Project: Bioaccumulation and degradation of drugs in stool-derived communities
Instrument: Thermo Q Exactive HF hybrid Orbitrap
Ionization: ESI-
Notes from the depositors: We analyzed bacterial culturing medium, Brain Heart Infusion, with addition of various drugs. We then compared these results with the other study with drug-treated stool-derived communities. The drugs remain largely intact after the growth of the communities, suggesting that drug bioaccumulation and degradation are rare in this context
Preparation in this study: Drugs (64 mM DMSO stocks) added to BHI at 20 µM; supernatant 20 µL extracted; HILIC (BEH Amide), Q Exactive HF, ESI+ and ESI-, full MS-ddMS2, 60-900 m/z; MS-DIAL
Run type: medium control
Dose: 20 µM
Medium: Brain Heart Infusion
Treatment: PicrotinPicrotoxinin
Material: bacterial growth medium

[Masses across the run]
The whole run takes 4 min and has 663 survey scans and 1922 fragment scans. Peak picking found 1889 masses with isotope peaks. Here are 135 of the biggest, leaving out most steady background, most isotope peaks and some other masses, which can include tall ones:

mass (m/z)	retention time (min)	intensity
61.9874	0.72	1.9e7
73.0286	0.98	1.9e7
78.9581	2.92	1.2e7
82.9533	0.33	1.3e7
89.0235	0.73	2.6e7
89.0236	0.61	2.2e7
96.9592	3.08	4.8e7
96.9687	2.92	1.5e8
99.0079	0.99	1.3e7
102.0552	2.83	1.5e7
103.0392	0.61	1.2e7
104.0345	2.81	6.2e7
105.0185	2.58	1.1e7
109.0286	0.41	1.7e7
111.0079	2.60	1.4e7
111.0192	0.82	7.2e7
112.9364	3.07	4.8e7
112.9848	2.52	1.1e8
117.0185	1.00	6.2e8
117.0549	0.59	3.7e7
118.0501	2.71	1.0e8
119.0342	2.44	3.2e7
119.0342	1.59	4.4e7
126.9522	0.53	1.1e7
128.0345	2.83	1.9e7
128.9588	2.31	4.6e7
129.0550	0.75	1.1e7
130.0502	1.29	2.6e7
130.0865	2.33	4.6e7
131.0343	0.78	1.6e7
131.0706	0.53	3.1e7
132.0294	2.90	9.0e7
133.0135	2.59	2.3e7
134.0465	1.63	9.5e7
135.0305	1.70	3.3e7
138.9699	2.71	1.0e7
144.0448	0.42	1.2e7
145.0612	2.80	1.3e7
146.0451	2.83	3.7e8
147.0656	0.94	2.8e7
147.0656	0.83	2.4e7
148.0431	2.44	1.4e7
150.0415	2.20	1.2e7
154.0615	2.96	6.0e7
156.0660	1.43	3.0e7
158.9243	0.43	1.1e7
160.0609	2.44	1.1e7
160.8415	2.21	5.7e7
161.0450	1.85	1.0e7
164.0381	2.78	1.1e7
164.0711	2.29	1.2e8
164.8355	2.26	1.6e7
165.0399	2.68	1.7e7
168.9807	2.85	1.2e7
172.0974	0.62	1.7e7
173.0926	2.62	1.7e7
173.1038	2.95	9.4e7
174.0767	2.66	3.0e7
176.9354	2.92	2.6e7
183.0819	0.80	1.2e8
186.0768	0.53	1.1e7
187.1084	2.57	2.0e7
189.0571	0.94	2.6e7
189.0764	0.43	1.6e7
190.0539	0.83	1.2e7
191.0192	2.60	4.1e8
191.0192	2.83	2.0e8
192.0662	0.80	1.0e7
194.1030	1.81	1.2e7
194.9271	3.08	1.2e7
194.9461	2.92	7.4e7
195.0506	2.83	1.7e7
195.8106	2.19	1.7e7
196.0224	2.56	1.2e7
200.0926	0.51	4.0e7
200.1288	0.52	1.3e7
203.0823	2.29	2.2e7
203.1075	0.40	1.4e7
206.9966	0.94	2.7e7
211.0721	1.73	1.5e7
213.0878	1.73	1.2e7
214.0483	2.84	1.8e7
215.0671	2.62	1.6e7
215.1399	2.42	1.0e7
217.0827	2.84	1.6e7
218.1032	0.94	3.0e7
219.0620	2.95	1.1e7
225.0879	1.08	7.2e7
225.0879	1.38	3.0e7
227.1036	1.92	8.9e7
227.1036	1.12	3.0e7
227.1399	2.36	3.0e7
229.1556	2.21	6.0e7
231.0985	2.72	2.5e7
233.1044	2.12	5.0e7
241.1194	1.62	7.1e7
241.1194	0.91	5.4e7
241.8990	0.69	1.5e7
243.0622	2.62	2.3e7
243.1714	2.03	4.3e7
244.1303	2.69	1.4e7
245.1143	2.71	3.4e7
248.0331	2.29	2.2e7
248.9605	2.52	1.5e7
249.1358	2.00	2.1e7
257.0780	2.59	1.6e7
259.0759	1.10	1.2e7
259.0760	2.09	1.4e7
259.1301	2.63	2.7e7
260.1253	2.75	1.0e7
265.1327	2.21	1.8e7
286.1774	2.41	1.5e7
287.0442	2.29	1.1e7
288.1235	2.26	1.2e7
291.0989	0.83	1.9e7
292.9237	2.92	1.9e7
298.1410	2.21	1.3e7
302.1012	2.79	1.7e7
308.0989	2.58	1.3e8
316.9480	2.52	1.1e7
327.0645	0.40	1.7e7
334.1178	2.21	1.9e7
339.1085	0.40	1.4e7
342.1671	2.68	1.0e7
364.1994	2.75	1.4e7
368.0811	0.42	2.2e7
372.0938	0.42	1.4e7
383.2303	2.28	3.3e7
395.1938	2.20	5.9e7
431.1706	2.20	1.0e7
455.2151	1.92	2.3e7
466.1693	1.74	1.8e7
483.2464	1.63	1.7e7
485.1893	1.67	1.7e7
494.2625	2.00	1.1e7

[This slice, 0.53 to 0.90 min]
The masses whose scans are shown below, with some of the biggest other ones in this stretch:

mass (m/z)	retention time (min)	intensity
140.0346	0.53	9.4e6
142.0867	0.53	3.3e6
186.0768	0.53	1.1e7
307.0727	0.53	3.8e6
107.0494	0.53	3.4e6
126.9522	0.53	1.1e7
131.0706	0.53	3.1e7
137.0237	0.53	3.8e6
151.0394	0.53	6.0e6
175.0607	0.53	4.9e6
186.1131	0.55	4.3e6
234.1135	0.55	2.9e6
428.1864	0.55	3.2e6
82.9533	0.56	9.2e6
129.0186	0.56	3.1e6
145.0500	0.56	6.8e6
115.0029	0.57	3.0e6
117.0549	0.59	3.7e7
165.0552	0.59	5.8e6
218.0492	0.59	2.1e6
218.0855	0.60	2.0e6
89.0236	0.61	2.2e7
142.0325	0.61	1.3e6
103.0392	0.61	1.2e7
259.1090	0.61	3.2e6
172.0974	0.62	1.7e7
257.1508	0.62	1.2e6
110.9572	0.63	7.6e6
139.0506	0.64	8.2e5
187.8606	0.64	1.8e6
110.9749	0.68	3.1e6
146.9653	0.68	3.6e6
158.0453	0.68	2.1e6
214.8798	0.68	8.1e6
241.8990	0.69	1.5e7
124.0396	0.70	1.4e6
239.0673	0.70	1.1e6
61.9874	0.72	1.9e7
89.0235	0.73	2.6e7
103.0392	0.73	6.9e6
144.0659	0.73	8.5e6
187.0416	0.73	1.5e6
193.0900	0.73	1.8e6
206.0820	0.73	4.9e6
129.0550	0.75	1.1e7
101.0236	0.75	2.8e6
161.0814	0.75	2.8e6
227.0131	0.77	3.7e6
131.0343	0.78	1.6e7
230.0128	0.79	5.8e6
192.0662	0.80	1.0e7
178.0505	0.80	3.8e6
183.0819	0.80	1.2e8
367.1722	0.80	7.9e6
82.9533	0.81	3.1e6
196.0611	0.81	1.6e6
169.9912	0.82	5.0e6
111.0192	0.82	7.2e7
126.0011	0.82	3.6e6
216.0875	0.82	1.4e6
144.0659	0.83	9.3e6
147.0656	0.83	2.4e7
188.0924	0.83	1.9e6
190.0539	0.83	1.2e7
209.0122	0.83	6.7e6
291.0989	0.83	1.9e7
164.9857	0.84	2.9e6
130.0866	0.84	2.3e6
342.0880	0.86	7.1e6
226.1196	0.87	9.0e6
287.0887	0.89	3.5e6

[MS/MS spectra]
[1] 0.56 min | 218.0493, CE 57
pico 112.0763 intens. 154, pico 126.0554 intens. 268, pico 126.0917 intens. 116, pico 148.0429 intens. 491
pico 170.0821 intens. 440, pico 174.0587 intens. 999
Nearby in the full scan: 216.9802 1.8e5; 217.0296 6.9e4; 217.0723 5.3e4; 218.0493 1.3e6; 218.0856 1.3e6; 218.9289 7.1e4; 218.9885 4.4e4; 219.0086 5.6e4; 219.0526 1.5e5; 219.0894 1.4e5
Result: Ion C8H12NO4S-, likely [M-H]- of C8H13NO4S; structure open. Class: Carboxylic acids and derivatives.
Assigned peaks: m/z 174.0587 C7H12NO2S- (CO2 lost) | m/z 170.0821 C8H12NO3- (OS lost) | m/z 148.0429 C5H10NO2S- (C3H2O2 lost) | m/z 126.0917 C7H12NO- (CO3S lost) | m/z 126.0554 C6H8NO2- (C2H4O2S lost) | m/z 112.0763 C6H10NO-
Chance of each structure for C8H13NO4S [M-H]-: CSCCC(NC(=O)C(C)=O)C(=O)O (in silico), p=21% | none of these, p=79%

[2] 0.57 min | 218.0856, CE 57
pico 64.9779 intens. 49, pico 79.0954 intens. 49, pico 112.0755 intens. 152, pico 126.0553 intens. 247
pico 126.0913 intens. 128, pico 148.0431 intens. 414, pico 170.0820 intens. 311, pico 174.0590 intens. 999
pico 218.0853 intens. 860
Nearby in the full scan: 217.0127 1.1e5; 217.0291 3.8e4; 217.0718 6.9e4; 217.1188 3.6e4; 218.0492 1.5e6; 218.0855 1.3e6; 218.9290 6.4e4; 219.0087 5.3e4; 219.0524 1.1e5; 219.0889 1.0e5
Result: Ion C9H16NO3S-, likely [M-H]- of C9H17NO3S; structure open. Class: Carboxylic acids and derivatives.
Assigned peaks: m/z 218.0853 C9H16NO3S- (precursor) | m/z 174.0590 C7H12NO2S- (C2H4O lost) | m/z 170.0820 C8H12NO3- (CH4S lost) | m/z 148.0431 C5H10NO2S- (C4H6O lost) | m/z 126.0913 C7H12NO- (C2H4O2S lost) | m/z 126.0553 C6H8NO2- (C3H8OS lost) | m/z 112.0755 C6H10NO-
Chance of each structure for C9H17NO3S [M-H]-: Met-C4:0, CCCC(=O)NC(CCSC)C(=O)O, p=44% | 2-(2-methylpropanoylamino)-4-methylsulfanylbutanoic acid, CSCCC(NC(=O)C(C)C)C(=O)O (in silico), p=5% | CSCCC(NC(C)CC=O)C(=O)O (in silico), p=4% | none of these, p=47%

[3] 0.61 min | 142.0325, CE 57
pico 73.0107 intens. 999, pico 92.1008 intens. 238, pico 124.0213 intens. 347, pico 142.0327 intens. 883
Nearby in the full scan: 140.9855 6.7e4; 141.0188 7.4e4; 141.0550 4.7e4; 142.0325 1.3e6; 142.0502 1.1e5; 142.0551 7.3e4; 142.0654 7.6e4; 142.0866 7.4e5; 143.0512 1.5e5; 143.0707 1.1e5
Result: Best ion formula, uncertain: C6H8NOS-.
Assigned peaks: m/z 142.0327 C6H8NOS- (precursor) | m/z 124.0213 C6H6NS- (H2O lost) | m/z 73.0107 C3H5S- (C3H3NO lost)

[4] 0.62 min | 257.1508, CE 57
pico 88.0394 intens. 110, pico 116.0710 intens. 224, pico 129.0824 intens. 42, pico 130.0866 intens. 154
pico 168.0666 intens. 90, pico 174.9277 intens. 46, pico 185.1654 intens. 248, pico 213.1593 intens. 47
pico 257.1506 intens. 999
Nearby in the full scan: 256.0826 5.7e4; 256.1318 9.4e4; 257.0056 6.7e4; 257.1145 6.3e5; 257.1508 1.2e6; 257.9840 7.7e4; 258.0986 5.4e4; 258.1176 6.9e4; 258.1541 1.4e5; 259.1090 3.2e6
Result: Ion C12H21N2O4-, likely [M-H]- of C12H22N2O4; structure open. Class: Carboxylic acids and derivatives.
Assigned peaks: m/z 257.1506 C12H21N2O4- (precursor) | m/z 213.1593 C11H21N2O2- (CO2 lost) | m/z 185.1654 C10H21N2O- (C2O3 lost) | m/z 168.0666 C8H10NO3- (C4H11NO lost) | m/z 130.0866 C6H12NO2- | m/z 116.0710 C5H10NO2- | m/z 88.0394 C3H6NO2-
Chance of each structure for C12H22N2O4 [M-H]-: CCC(C)C(NC=O)C(=O)NC(C(=O)O)C(C)C (in silico), p=7% | CC(C)CC(NC=O)C(=O)NC(C(=O)O)C(C)C (in silico), p=6% | none of these, p=87%

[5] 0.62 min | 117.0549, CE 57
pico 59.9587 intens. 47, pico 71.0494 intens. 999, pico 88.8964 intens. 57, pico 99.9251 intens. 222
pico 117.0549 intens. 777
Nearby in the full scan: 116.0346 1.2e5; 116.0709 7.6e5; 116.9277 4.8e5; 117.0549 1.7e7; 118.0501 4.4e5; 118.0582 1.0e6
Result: The ion is C5H9O3-.
Assigned peaks: m/z 117.0549 C5H9O3- (precursor) | m/z 71.0494 C4H7O- (CH2O2 lost)

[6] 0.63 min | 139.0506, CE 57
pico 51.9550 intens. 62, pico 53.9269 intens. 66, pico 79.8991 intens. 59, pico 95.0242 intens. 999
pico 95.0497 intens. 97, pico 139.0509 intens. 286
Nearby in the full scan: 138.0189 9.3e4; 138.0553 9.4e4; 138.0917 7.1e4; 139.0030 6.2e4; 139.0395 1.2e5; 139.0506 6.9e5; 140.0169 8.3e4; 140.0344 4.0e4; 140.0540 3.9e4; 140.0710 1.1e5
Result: Ion C6H7N2O2-, likely [M-H]- of C6H8N2O2; structure open. A better scan would help confirm this.
Assigned peaks: m/z 139.0509 C6H7N2O2- (precursor) | m/z 95.0242 C4H3N2O- (C2H4O lost)

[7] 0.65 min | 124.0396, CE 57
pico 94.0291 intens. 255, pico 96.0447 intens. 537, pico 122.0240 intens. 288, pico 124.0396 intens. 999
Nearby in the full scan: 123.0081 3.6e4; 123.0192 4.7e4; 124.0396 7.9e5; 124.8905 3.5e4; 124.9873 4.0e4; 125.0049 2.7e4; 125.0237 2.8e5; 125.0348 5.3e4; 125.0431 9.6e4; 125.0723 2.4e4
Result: Ion C6H6NO2-, likely [M-H]- of C6H7NO2; structure open.
Assigned peaks: m/z 124.0396 C6H6NO2- (precursor) | m/z 96.0447 C5H6NO- (CO lost) | m/z 94.0291 C5H4NO- (CH2O lost)
Chance of each structure for C6H7NO2 [M-H]-: 5-(hydroxymethyl)-1H-pyrrole-2-carbaldehyde, O=Cc1ccc(CO)[nH]1, p=14% | 4-(hydroxymethyl)-1H-pyrrole-2-carbaldehyde, O=Cc1cc(CO)c[nH]1, p=3% | none of these, p=83%

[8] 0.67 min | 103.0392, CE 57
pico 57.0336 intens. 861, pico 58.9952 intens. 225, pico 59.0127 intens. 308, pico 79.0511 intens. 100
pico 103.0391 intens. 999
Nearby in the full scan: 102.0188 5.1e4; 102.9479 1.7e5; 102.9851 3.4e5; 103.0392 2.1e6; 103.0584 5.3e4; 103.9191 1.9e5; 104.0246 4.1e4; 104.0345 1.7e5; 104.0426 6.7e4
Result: The ion is C4H7O3-.
Assigned peaks: m/z 103.0391 C4H7O3- (precursor) | m/z 59.0127 C2H3O2- (C2H4O lost) | m/z 57.0336 C3H5O- (CH2O2 lost)

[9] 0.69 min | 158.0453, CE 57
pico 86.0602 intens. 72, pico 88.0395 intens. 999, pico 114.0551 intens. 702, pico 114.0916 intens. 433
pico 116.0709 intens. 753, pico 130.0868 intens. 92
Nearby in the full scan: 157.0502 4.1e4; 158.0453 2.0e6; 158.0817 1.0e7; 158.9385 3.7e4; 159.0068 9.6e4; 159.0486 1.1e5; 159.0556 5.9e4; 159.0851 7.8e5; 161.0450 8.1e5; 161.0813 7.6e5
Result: Ion C6H8NO4-, likely [M-H]- of C6H9NO4; structure open.
Assigned peaks: m/z 114.0551 C5H8NO2- (CO2 lost) | m/z 88.0395 C3H6NO2- (C3H2O2 lost) | m/z 86.0602 C4H8NO- (C2O3 lost)
Chance of each structure for C6H9NO4 [M-H]-: 2-(2-oxopropanoylamino)propanoic acid, CC(=O)C(=O)NC(C)C(=O)O, p=33% | none of these, p=67%

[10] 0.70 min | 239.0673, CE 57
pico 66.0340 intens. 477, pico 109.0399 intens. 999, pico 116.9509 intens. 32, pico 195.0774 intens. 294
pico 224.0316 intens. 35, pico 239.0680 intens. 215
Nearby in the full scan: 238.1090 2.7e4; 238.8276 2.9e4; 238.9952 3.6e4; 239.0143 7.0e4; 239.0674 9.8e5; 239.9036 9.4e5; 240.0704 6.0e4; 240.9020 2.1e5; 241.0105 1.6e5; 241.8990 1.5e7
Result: Ion C10H11N2O5-, likely [M-H]- of C10H12N2O5; structure open.
Assigned peaks: m/z 239.0680 C10H11N2O5- (precursor) | m/z 195.0774 C9H11N2O3- (CO2 lost) | m/z 109.0399 C5H5N2O- | m/z 66.0340 C4H4N-
Chance of each structure for C10H12N2O5 [M-H]-: 2-(1H-pyrrole-2-carbonylamino)pentanedioic acid, O=C(O)CCC(NC(=O)c1ccc[nH]1)C(=O)O, p=18% | none of these, p=82%

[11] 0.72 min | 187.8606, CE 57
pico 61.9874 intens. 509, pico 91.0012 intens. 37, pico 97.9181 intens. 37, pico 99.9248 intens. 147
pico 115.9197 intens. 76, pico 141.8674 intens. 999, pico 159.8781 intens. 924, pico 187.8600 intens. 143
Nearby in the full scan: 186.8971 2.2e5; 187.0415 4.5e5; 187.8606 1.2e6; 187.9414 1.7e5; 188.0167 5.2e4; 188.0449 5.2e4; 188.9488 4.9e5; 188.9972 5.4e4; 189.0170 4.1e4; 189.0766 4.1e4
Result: Reads as inorganic or metal-containing ion.

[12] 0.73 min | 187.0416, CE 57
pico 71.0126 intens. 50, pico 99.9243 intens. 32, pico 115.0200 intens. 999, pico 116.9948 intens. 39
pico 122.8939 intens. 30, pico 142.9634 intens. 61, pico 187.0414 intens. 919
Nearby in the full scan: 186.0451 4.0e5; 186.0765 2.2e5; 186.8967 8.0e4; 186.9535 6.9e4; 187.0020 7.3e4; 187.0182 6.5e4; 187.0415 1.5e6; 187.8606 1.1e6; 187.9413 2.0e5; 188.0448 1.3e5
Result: Formula candidates: C8H11O3S-, score 0.25.

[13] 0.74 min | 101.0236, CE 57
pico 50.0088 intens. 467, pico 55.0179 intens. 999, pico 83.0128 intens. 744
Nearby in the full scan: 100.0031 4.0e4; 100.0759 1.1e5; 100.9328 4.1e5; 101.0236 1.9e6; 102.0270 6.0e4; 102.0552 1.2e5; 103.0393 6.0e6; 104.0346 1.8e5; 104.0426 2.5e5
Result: Best ion formula, uncertain: C4H5O3-.
Assigned peaks: m/z 83.0128 C4H3O2- (H2O lost) | m/z 55.0179 C3H3O- (CH2O2 lost)

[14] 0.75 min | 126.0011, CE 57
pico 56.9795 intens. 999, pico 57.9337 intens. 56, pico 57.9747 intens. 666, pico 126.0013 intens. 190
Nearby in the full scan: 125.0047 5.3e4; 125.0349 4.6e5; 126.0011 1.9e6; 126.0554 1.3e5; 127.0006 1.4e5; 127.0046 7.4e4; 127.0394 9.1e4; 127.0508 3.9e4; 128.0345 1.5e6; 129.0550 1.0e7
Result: Ion C5H4NOS-, likely [M-H]- of C5H5NOS; structure open.
Assigned peaks: m/z 126.0013 C5H4NOS- (precursor) | m/z 57.9747 CNS- (C4H4O lost) | m/z 56.9795 C2HS- (C3H3NO lost)

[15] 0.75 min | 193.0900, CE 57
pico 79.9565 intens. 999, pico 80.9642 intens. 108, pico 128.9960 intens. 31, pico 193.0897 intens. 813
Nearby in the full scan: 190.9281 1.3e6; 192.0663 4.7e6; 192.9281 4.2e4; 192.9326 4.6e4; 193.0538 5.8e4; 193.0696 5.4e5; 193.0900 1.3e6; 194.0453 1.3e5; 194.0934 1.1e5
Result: Tentatively octane-1-sulfonic acid, CCCCCCCCS(=O)(=O)O (C8H18O3S, [M-H]-). Class: Organic sulfonic acids and derivatives.
Assigned peaks: m/z 193.0897 C8H17O3S- (precursor) | m/z 80.9642 HO3S-
Chance of each structure for C8H18O3S [M-H]-: octane-1-sulfonic acid, CCCCCCCCS(=O)(=O)O, p=69% | none of these, p=31%

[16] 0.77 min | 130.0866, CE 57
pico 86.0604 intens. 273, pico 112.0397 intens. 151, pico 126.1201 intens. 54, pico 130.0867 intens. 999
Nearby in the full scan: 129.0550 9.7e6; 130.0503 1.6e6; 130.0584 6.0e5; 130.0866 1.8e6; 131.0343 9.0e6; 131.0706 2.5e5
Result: Best ion formula, uncertain: C6H12NO2-. The spectrum may be mixed.
Assigned peaks: m/z 130.0867 C6H12NO2- (precursor) | m/z 86.0604 C4H8NO- (C2H4O lost)

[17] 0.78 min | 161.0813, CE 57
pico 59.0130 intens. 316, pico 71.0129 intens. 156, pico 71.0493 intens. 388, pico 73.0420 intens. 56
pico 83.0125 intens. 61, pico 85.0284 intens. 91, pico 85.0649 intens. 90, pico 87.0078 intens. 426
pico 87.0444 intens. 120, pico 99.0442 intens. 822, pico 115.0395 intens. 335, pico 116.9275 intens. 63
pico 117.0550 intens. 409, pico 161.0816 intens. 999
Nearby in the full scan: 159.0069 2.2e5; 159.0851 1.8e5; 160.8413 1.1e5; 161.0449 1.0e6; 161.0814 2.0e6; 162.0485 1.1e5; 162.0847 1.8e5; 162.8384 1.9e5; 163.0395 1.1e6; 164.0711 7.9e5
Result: The ion is C7H13O4-.
Assigned peaks: m/z 161.0816 C7H13O4- (precursor) | m/z 117.0550 C5H9O3- (C2H4O lost) | m/z 115.0395 C5H7O3- (C2H6O lost) | m/z 99.0442 C5H7O2- (C2H6O2 lost) | m/z 87.0444 C4H7O2- (C3H6O2 lost) | m/z 87.0078 C3H3O3- (C4H10O lost) | m/z 85.0649 C5H9O- (C2H4O3 lost) | m/z 85.0284 C4H5O2- (C3H8O2 lost) | m/z 83.0125 C4H3O2- | m/z 71.0493 C4H7O- (C3H6O3 lost) | m/z 71.0129 C3H3O2- (C4H10O2 lost) | m/z 59.0130 C2H3O2-

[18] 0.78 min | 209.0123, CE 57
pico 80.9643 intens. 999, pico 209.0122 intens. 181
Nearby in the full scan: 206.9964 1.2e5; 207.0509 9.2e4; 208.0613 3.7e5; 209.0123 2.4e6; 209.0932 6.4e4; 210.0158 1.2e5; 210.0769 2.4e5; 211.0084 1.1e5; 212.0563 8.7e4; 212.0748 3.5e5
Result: Ion C6H9O6S-, likely [M-H]- of C6H10O6S; structure open.
Assigned peaks: m/z 209.0122 C6H9O6S- (precursor) | m/z 80.9643 HO3S-

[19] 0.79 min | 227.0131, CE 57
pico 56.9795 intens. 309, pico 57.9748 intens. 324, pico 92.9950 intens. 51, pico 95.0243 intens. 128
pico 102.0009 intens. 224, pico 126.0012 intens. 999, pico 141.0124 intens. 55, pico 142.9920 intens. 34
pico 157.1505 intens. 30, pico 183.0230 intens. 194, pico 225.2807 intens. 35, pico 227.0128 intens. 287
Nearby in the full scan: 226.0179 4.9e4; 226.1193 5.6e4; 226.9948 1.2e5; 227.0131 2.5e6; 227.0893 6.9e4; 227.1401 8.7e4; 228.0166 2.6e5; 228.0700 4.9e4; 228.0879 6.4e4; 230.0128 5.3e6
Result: Ion C8H7N2O4S-, likely [M-H]- of C8H8N2O4S; structure open.
Assigned peaks: m/z 227.0128 C8H7N2O4S- (precursor) | m/z 183.0230 C7H7N2O2S- (CO2 lost) | m/z 141.0124 C5H5N2OS- (C3H2O3 lost) | m/z 126.0012 C5H4NOS- | m/z 102.0009 C3H4NOS- | m/z 95.0243 C4H3N2O- | m/z 57.9748 CNS- | m/z 56.9795 C2HS-

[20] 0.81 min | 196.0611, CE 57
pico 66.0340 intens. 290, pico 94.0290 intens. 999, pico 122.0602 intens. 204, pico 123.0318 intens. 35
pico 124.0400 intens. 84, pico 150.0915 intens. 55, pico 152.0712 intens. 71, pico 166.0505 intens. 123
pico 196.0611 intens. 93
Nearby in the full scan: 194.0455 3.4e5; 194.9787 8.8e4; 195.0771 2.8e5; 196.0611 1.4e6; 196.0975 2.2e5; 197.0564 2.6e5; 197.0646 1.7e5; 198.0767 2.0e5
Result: Ion C9H10NO4-, likely [M-H]- of C9H11NO4; structure open.
Assigned peaks: m/z 196.0611 C9H10NO4- (precursor) | m/z 166.0505 C8H8NO3- (CH2O lost) | m/z 152.0712 C8H10NO2- (CO2 lost) | m/z 124.0400 C6H6NO2- (C3H4O2 lost) | m/z 122.0602 C7H8NO- (C2H2O3 lost) | m/z 94.0290 C5H4NO- | m/z 66.0340 C4H4N-
Chance of each structure for C9H11NO4 [M-H]-: alapyridaine, CC(C(=O)[O-])[n+]1cc(O)ccc1CO, p=6% | 2-[2-formyl-5-(hydroxymethyl)pyrrol-1-yl]propanoic acid, CC(C(=O)O)n1c(C=O)ccc1CO (in silico), p=3% | CCn1cc(C(=O)O)c(=O)cc1CO (in silico), p=3% | none of these, p=88%

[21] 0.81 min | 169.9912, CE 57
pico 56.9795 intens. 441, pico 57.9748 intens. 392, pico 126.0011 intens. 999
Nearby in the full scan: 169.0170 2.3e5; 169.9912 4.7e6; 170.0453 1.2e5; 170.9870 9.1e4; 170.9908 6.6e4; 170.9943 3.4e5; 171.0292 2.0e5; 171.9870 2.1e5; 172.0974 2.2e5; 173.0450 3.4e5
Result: Ion C6H4NO3S-, likely [M-H]- of C6H5NO3S; structure open.
Assigned peaks: m/z 126.0011 C5H4NOS- (CO2 lost) | m/z 57.9748 CNS- | m/z 56.9795 C2HS-
Chance of each structure for C6H5NO3S [M-H]-: 2-acetyl-1,3-thiazole-4-carboxylic acid, CC(=O)c1nc(C(=O)O)cs1, p=23% | 5-acetyl-1,3-thiazole-2-carboxylic acid, CC(=O)c1cnc(C(=O)O)s1, p=4% | 2-acetyl-1,3-thiazole-5-carboxylic acid, CC(=O)c1ncc(C(=O)O)s1, p=3% | none of these, p=70%

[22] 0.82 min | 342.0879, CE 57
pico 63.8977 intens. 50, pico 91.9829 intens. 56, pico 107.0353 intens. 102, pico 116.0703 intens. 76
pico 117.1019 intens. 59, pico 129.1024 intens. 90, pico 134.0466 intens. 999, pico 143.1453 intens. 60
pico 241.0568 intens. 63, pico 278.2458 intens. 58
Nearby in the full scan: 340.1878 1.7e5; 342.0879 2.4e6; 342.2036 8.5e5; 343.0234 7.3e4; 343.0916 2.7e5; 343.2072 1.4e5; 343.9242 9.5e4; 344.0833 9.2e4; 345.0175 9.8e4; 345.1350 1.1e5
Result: Best ion formula, uncertain: C12H16N5O5S-.
Assigned peaks: m/z 241.0568 C8H9N4O5- | m/z 134.0466 C5H4N5- | m/z 129.1024 C6H13N2O- | m/z 116.0703 C5H10NO2-

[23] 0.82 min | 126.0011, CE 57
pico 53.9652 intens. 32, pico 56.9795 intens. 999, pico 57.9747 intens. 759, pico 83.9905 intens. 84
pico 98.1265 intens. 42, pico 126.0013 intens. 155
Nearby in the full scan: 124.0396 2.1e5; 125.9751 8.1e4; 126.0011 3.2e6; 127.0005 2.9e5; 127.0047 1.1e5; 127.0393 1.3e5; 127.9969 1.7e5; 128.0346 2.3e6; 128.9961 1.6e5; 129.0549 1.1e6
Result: Elutes with scan 21, which has this ion among its fragments, so it may be a piece broken off in the ion source. Without that clue: Ion C5H4NOS-, likely [M-H]- of C5H5NOS; structure open.
Assigned peaks: m/z 126.0013 C5H4NOS- (precursor) | m/z 83.9905 C3H2NS- (C2H2O lost) | m/z 57.9747 CNS- (C4H4O lost) | m/z 56.9795 C2HS- (C3H3NO lost)
Chance of each structure for C5H5NOS [M-H]-: 2-sulfanyl-1H-pyridin-4-one, O=c1cc[nH]c(S)c1, p=11% | 2-Acetylthiazole, CC(=O)c1nccs1, p=4% | none of these, p=85%

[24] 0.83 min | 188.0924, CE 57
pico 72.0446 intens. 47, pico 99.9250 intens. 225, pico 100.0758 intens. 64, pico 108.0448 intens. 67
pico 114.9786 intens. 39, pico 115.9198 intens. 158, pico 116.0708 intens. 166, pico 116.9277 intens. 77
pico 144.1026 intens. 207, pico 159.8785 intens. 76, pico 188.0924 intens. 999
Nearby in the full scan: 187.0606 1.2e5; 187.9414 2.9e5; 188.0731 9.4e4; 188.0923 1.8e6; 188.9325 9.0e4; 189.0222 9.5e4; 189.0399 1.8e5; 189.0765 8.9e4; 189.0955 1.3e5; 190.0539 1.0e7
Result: Ion C8H14NO4-, likely [M-H]- of C8H15NO4; structure open.

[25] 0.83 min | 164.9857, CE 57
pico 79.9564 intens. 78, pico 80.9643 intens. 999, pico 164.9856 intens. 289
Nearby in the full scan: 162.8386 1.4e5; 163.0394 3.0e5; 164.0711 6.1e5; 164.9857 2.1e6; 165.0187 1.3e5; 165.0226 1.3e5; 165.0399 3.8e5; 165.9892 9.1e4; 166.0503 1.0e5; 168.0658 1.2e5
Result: Ion C4H5O5S-, likely [M-H]- of C4H6O5S; structure open.
Assigned peaks: m/z 164.9856 C4H5O5S- (precursor) | m/z 80.9643 HO3S- (C4H4O2 lost)
Chance of each structure for C4H6O5S [M-H]-: 5-oxooxolane-3-sulfonic acid, O=C1CC(S(=O)(=O)O)CO1, p=20% | 5-oxooxolane-2-sulfonic acid, O=C1CCC(S(=O)(=O)O)O1, p=10% | 2-oxooxolane-3-sulfonic acid, O=C1OCCC1S(=O)(=O)O, p=4% | none of these, p=66%

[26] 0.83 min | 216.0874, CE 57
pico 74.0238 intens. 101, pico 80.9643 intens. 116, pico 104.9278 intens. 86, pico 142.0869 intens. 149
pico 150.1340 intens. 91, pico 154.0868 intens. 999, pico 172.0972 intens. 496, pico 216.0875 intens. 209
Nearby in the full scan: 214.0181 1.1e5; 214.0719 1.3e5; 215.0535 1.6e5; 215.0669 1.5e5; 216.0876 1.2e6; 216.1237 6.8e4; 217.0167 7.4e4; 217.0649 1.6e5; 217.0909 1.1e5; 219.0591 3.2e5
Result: Ion C9H14NO5-, likely [M-H]- of C9H15NO5; structure open.
Assigned peaks: m/z 216.0875 C9H14NO5- (precursor) | m/z 172.0972 C8H14NO3- (CO2 lost) | m/z 154.0868 C8H12NO2- (CH2O3 lost) | m/z 142.0869 C7H12NO2- (C2H2O3 lost) | m/z 74.0238 C2H4NO2-

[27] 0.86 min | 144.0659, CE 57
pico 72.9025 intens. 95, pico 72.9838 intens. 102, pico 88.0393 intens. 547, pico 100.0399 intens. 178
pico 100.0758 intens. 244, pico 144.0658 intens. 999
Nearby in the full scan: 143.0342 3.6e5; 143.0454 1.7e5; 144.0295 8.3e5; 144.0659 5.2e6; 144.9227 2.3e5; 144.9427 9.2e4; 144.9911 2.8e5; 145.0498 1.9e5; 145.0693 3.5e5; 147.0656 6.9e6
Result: Best ion formula, uncertain: C6H10NO3-.
Assigned peaks: m/z 144.0658 C6H10NO3- (precursor) | m/z 100.0758 C5H10NO- (CO2 lost) | m/z 100.0399 C4H6NO2- (C2H4O lost) | m/z 88.0393 C3H6NO2- (C3H4O lost)

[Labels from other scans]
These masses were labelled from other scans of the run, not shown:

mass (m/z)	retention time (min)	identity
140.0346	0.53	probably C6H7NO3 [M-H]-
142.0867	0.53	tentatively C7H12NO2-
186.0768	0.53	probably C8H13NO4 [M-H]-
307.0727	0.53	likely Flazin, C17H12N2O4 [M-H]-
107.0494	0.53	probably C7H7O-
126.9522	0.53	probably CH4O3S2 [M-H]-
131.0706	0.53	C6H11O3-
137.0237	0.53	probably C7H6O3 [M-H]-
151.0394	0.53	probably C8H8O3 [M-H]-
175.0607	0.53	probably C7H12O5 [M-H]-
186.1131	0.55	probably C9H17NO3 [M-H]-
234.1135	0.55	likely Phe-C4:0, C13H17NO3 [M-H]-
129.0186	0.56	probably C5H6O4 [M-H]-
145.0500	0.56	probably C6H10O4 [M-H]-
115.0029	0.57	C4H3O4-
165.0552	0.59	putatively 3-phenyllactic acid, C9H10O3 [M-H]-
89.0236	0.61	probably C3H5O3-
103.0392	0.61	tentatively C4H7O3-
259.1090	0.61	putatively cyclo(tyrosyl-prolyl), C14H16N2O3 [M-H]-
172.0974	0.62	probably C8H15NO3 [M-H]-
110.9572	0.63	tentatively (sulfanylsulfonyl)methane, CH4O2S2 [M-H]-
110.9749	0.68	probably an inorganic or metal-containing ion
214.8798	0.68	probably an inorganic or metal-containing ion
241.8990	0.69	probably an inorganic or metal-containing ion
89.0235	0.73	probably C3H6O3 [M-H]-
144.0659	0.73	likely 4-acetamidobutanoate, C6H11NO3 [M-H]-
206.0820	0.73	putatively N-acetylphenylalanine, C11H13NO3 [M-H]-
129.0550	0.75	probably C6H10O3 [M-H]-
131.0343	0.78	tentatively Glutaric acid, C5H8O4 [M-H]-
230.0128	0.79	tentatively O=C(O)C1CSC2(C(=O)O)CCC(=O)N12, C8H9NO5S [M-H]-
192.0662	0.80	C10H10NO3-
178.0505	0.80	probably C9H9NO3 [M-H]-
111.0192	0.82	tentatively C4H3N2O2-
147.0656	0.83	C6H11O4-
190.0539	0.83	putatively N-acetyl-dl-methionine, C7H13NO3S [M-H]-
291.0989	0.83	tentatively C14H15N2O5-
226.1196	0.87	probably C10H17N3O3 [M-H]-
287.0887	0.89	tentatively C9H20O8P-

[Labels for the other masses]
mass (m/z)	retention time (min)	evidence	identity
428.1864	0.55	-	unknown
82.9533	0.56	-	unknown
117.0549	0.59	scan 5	C5H9O3-
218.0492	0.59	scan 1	probably C8H13NO4S [M-H]-
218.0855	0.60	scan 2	probably C9H17NO3S [M-H]-
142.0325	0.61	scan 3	tentatively C6H8NOS-
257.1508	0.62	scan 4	probably C12H22N2O4 [M-H]-
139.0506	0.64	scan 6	probably C6H8N2O2 [M-H]-
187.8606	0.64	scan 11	probably an inorganic or metal-containing ion
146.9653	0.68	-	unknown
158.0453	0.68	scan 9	probably C6H9NO4 [M-H]-
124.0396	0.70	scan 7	probably C6H7NO2 [M-H]-
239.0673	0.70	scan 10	probably C10H12N2O5 [M-H]-
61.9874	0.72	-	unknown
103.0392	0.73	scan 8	C4H7O3-
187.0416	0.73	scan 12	unknown
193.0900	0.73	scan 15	tentatively octane-1-sulfonic acid, C8H18O3S [M-H]-, usually a lab contaminant
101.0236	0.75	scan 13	tentatively C4H5O3-
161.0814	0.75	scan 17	C7H13O4-
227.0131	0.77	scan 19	probably C8H8N2O4S [M-H]-
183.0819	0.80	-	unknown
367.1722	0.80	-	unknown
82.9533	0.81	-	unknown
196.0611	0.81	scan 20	probably C9H11NO4 [M-H]-
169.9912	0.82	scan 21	probably C6H5NO3S [M-H]-
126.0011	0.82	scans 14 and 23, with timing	C5H4NOS-, probably an in-source fragment of the molecule that gives 169.9912 (C6H5NO3S)
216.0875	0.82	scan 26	probably C9H15NO5 [M-H]-
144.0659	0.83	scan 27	tentatively C6H10NO3-
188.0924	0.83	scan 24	probably C8H15NO4 [M-H]-
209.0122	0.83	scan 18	probably C6H10O6S [M-H]-
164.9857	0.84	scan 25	probably C4H6O5S [M-H]-
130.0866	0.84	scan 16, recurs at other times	tentatively C6H12NO2- (the spectrum may be mixed) (perhaps background, or a peak's tail)
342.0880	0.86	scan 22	tentatively C12H16N5O5S-

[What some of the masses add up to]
- At 0.82 min, 2 masses probably come from one molecule, C6H5NO3S: 169.9912 [M-H]- and 126.0011 fragment.